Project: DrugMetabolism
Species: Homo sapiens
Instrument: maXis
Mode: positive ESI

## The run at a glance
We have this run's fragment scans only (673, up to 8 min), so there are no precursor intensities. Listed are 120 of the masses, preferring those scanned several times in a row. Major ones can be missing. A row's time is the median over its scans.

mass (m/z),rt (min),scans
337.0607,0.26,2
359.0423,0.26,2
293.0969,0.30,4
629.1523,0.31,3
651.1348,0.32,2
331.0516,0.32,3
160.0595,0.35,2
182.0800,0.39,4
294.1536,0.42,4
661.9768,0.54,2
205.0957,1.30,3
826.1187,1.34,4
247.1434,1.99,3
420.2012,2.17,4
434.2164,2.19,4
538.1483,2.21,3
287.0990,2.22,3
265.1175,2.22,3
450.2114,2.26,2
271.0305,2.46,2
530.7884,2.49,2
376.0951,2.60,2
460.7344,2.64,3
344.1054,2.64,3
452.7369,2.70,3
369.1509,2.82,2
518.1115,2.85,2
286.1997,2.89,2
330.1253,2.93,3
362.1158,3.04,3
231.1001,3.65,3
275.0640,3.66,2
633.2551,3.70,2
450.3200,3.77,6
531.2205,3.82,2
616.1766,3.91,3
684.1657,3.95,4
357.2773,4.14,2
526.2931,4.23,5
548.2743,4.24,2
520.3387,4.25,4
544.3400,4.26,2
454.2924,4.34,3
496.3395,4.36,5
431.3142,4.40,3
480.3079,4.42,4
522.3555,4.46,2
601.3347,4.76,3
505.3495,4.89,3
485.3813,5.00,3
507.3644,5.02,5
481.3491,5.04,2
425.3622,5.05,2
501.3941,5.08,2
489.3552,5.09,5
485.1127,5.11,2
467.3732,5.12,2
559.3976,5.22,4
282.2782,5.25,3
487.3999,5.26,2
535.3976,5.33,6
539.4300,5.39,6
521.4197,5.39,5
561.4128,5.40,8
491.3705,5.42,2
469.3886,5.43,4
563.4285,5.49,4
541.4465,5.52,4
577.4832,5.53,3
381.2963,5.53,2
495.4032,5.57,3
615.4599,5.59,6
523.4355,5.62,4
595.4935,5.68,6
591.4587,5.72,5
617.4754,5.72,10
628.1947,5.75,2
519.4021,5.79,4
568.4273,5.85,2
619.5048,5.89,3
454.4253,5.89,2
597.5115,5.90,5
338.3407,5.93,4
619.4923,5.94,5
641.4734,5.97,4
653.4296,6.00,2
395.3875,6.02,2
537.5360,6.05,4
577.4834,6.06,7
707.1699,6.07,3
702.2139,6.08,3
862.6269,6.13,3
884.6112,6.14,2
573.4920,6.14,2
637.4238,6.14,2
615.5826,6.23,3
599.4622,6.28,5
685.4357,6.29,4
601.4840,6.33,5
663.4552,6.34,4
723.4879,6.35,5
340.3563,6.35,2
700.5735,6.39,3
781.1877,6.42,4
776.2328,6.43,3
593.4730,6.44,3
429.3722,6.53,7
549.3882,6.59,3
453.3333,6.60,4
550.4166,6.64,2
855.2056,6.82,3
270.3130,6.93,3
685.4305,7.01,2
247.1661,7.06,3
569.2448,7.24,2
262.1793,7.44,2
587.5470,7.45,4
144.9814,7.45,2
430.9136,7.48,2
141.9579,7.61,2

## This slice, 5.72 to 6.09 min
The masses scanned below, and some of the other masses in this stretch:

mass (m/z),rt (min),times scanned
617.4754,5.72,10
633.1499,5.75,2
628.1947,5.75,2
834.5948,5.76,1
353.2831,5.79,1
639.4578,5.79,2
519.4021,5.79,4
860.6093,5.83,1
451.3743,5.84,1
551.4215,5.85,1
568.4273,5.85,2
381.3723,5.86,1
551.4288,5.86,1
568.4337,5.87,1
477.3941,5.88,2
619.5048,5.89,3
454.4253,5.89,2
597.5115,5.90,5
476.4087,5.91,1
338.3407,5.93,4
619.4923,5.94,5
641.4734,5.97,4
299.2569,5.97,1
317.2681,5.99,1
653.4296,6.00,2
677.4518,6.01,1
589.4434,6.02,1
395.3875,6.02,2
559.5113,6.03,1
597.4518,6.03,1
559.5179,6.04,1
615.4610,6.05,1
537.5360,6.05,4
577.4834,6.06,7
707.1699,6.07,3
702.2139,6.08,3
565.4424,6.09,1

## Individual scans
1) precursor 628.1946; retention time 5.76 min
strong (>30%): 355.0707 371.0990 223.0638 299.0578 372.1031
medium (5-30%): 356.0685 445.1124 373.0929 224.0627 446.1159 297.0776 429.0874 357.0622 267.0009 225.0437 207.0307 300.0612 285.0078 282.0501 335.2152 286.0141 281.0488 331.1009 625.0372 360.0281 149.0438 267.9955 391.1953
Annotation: Reads as siloxane background ion. Estimated probability 0.95.

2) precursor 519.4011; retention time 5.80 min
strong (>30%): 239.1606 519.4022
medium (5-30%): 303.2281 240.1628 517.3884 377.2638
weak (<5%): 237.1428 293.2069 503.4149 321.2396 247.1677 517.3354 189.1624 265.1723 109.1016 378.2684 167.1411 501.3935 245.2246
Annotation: Ion formula probably C32H55O5+. A better scan would help confirm this. Some main peaks are unassigned, so the spectrum may be mixed.

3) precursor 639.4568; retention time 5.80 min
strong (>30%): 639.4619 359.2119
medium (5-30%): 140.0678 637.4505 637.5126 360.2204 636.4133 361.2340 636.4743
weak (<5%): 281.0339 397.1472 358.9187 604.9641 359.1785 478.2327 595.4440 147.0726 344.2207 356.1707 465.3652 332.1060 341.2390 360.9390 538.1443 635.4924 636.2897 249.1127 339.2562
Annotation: Ion formula probably C38H64NaO6+. A better scan would help confirm this.

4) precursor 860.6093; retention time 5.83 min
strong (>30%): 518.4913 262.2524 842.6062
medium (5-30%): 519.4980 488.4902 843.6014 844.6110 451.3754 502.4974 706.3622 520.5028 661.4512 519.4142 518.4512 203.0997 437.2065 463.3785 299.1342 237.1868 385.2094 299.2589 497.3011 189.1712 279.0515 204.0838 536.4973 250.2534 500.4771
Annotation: Tentatively the lipid Hex2Cer 34:2;O2 (C46H85NO13, [M+H]+). Estimated probability 0.71.
Peak formulas, by exact mass:
- 843.6014 C46H85NO12+•
- 661.4512 C35H65O11+
- 536.4973 C34H66NO3+
- 518.4913 C34H64NO2+
- 502.4974 C34H64NO+
- 451.3754 C28H51O4+
- 437.2065 C30H29O3+
- 262.2524 C18H32N+
- 250.2534 C17H32N+

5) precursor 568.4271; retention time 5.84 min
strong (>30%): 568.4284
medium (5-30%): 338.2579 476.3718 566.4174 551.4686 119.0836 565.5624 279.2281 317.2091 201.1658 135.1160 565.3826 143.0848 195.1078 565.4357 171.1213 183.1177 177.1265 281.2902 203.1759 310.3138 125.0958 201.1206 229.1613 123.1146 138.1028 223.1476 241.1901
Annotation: By mass alone: 143.0848 C11H11+, 135.1160 C10H15+. Formula: undetermined. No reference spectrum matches.

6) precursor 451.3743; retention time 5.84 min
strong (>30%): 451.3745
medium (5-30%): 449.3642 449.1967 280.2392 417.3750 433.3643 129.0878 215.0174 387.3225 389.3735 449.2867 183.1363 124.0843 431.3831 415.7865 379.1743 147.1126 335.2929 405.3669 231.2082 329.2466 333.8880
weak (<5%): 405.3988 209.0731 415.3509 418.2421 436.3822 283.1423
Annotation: Precursor loses H2O to 433.3643, 2 H2O to 415.3509, CH2O2 to 405.3669. Formula: undetermined. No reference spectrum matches.

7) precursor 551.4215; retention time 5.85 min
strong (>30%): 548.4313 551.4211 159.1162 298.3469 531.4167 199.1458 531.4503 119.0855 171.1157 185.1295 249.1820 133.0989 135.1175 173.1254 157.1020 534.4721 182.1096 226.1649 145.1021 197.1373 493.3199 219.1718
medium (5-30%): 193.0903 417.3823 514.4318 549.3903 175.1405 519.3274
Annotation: Ion formula probably C40H55O+.

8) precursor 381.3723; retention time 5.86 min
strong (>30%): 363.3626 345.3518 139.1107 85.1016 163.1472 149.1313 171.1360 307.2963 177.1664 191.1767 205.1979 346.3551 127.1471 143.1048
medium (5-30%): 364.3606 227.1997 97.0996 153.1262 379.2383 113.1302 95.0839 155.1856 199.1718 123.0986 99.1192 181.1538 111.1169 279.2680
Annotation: Ion formula probably C25H49O2+. Estimated probability 0.71.
Peak formulas, by exact mass:
- 363.3626 C25H47O+
- 345.3518 C25H45+
- 307.2963 C21H39O+
- 279.2680 C19H35O+
- 227.1997 C14H27O2+
- 171.1360 C10H19O2+
- 163.1472 C12H19+
- 153.1262 C10H17O+
- 149.1313 C11H17+
- 143.1048 C8H15O2+
- 139.1107 C9H15O+
- 127.1471 C9H19+
- 111.1169 C8H15+
- 97.0996 C7H13+
- 95.0839 C7H11+
- 85.1016 C6H13+

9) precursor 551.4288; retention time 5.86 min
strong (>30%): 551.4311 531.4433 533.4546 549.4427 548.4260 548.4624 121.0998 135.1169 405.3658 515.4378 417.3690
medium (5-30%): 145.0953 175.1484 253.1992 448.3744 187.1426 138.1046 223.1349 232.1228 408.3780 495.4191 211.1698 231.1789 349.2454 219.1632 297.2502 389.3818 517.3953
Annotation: By mass alone: 145.0953 C6H13N2O2+, 135.1169 C10H15+. Formula: undetermined. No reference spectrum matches.

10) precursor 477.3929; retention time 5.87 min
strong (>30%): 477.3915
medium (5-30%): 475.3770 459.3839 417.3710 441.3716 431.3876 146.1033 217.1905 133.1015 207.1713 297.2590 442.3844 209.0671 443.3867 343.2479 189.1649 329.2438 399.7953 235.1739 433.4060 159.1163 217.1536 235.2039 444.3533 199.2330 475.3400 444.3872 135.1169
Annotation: Composition C30H53O4+; not identified further.

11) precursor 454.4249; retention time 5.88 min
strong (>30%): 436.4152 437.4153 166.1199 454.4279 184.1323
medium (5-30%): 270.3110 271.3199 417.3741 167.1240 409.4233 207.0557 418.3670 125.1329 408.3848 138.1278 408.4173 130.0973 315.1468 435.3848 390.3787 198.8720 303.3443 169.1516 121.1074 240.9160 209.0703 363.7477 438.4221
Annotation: Ion formula probably C28H56NO3+. A better scan would help confirm this.

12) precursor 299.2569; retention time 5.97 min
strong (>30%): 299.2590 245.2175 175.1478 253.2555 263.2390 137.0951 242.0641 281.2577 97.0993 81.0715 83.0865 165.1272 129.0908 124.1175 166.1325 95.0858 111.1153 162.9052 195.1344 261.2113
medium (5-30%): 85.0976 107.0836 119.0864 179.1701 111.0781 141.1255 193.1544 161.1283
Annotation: Composition C18H35O3+; not identified further.

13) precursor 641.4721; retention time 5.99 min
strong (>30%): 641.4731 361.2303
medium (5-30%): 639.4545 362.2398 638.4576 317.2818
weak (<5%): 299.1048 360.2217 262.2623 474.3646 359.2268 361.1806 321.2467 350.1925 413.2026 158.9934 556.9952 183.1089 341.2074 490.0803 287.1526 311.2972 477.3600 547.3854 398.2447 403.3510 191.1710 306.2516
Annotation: Ion formula probably C40H65O6+. A better scan would help confirm this.

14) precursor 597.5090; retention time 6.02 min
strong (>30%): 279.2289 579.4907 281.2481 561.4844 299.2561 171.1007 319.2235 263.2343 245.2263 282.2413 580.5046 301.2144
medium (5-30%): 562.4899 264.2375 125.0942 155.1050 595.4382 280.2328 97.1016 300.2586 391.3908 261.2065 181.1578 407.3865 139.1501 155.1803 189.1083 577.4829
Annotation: Ion formula probably C36H69O6+. A better scan would help confirm this. Estimated probability 0.76.
Peak formulas, by exact mass:
- 561.4844 C36H65O4+
- 407.3865 C27H51O2+
- 391.3908 C27H51O+
- 319.2235 C20H31O3+
- 301.2144 C20H29O2+
- 299.2561 C18H35O3+
- 281.2481 C18H33O2+
- 279.2289 C18H31O2+
- 263.2343 C18H31O+
- 261.2065 C14H29O4+
- 245.2263 C18H29+
- 181.1578 C12H21O+
- 171.1007 C9H15O3+
- 155.1050 C9H15O2+
- 97.1016 C7H13+

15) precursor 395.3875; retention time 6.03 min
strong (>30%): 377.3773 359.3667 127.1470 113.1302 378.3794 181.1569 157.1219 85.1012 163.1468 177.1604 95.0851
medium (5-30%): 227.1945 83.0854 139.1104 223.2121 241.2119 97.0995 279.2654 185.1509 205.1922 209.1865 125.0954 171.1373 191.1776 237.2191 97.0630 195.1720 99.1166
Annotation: Ion formula probably C26H51O2+. Estimated probability 0.79.
Peak formulas, by exact mass:
- 377.3773 C26H49O+
- 359.3667 C26H47+
- 279.2654 C19H35O+
- 237.2191 C16H29O+
- 195.1720 C13H23O+
- 191.1776 C14H23+
- 181.1569 C12H21O+
- 171.1373 C10H19O2+
- 163.1468 C12H19+
- 157.1219 C9H17O2+
- 139.1104 C9H15O+
- 127.1470 C9H19+
- 125.0954 C8H13O+
- 99.1166 C7H15+
- 97.0995 C7H13+
- 95.0851 C7H11+
- 85.1012 C6H13+
- 83.0854 C6H11+

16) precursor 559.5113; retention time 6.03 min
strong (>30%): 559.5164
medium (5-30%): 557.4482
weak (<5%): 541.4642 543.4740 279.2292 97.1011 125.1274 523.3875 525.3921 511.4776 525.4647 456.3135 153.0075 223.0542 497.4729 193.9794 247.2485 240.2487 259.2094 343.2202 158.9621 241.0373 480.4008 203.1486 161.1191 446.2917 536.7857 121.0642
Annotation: Composition C34H68N2NaO2+; not identified further. Another ion of the same compound would help confirm this.

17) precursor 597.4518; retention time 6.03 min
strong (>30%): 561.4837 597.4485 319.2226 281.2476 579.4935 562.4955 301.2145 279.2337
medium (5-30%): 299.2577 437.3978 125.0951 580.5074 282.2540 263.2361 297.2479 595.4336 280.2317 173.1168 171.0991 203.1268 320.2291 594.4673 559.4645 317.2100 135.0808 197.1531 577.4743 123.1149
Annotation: Ion formula probably C38H61O5+. A better scan would help confirm this.

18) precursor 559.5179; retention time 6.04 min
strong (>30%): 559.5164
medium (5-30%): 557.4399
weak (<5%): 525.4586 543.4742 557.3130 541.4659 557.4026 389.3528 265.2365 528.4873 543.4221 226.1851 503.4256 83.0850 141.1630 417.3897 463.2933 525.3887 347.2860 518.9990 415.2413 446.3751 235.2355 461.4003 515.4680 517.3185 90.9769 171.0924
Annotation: Composition C34H68N2NaO2+; not identified further. Another ion of the same compound would help confirm this.

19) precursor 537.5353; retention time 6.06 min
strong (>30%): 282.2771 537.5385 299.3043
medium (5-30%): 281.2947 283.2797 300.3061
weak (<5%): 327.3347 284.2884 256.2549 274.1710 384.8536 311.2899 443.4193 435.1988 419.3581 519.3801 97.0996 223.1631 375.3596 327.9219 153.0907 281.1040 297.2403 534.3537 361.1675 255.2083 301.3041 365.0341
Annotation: Candidate ion formulas, none certain: C34H69N2O2+, score 0.53. Top candidate: [M+H]+ of C34H68N2O2. If C34H69N2O2+: assigned product ions: 299.3043 C18H39N2O+, 282.2771 C18H36NO+, 281.2947 C18H37N2+. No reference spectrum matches.

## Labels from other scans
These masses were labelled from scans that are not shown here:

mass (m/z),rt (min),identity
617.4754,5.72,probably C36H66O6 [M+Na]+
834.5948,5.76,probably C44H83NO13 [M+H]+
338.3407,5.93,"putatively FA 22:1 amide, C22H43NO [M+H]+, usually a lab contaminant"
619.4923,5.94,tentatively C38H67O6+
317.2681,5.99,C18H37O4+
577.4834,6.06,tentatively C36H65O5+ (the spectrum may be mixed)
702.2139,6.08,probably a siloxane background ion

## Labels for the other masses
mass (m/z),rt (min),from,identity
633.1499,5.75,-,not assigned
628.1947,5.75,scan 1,probably a siloxane background ion
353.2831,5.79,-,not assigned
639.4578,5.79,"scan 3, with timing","tentatively C38H64NaO6+, though it may just be [M+2Na-H]+ of the molecule that gives 617.4754 (C36H66O6)"
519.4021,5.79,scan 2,tentatively C32H55O5+ (the spectrum may be mixed)
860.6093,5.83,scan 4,"tentatively Hex2Cer 34:2;O2, C46H85NO13 [M+H]+"
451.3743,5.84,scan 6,not assigned
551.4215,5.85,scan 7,tentatively C40H55O+
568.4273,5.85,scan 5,not assigned
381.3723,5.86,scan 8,tentatively C25H49O2+
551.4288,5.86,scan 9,not assigned
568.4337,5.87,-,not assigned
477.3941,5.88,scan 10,probably C30H53O4+
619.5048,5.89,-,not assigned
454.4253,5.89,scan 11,tentatively C28H56NO3+
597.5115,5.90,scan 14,tentatively C36H69O6+
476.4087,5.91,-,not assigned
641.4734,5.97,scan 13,tentatively C40H65O6+
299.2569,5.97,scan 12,probably C18H35O3+
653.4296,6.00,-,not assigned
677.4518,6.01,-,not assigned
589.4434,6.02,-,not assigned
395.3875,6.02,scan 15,tentatively C26H51O2+
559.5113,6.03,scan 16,probably C34H68N2NaO2+
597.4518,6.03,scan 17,tentatively C38H61O5+
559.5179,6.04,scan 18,probably C34H68N2NaO2+
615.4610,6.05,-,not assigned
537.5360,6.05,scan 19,not assigned
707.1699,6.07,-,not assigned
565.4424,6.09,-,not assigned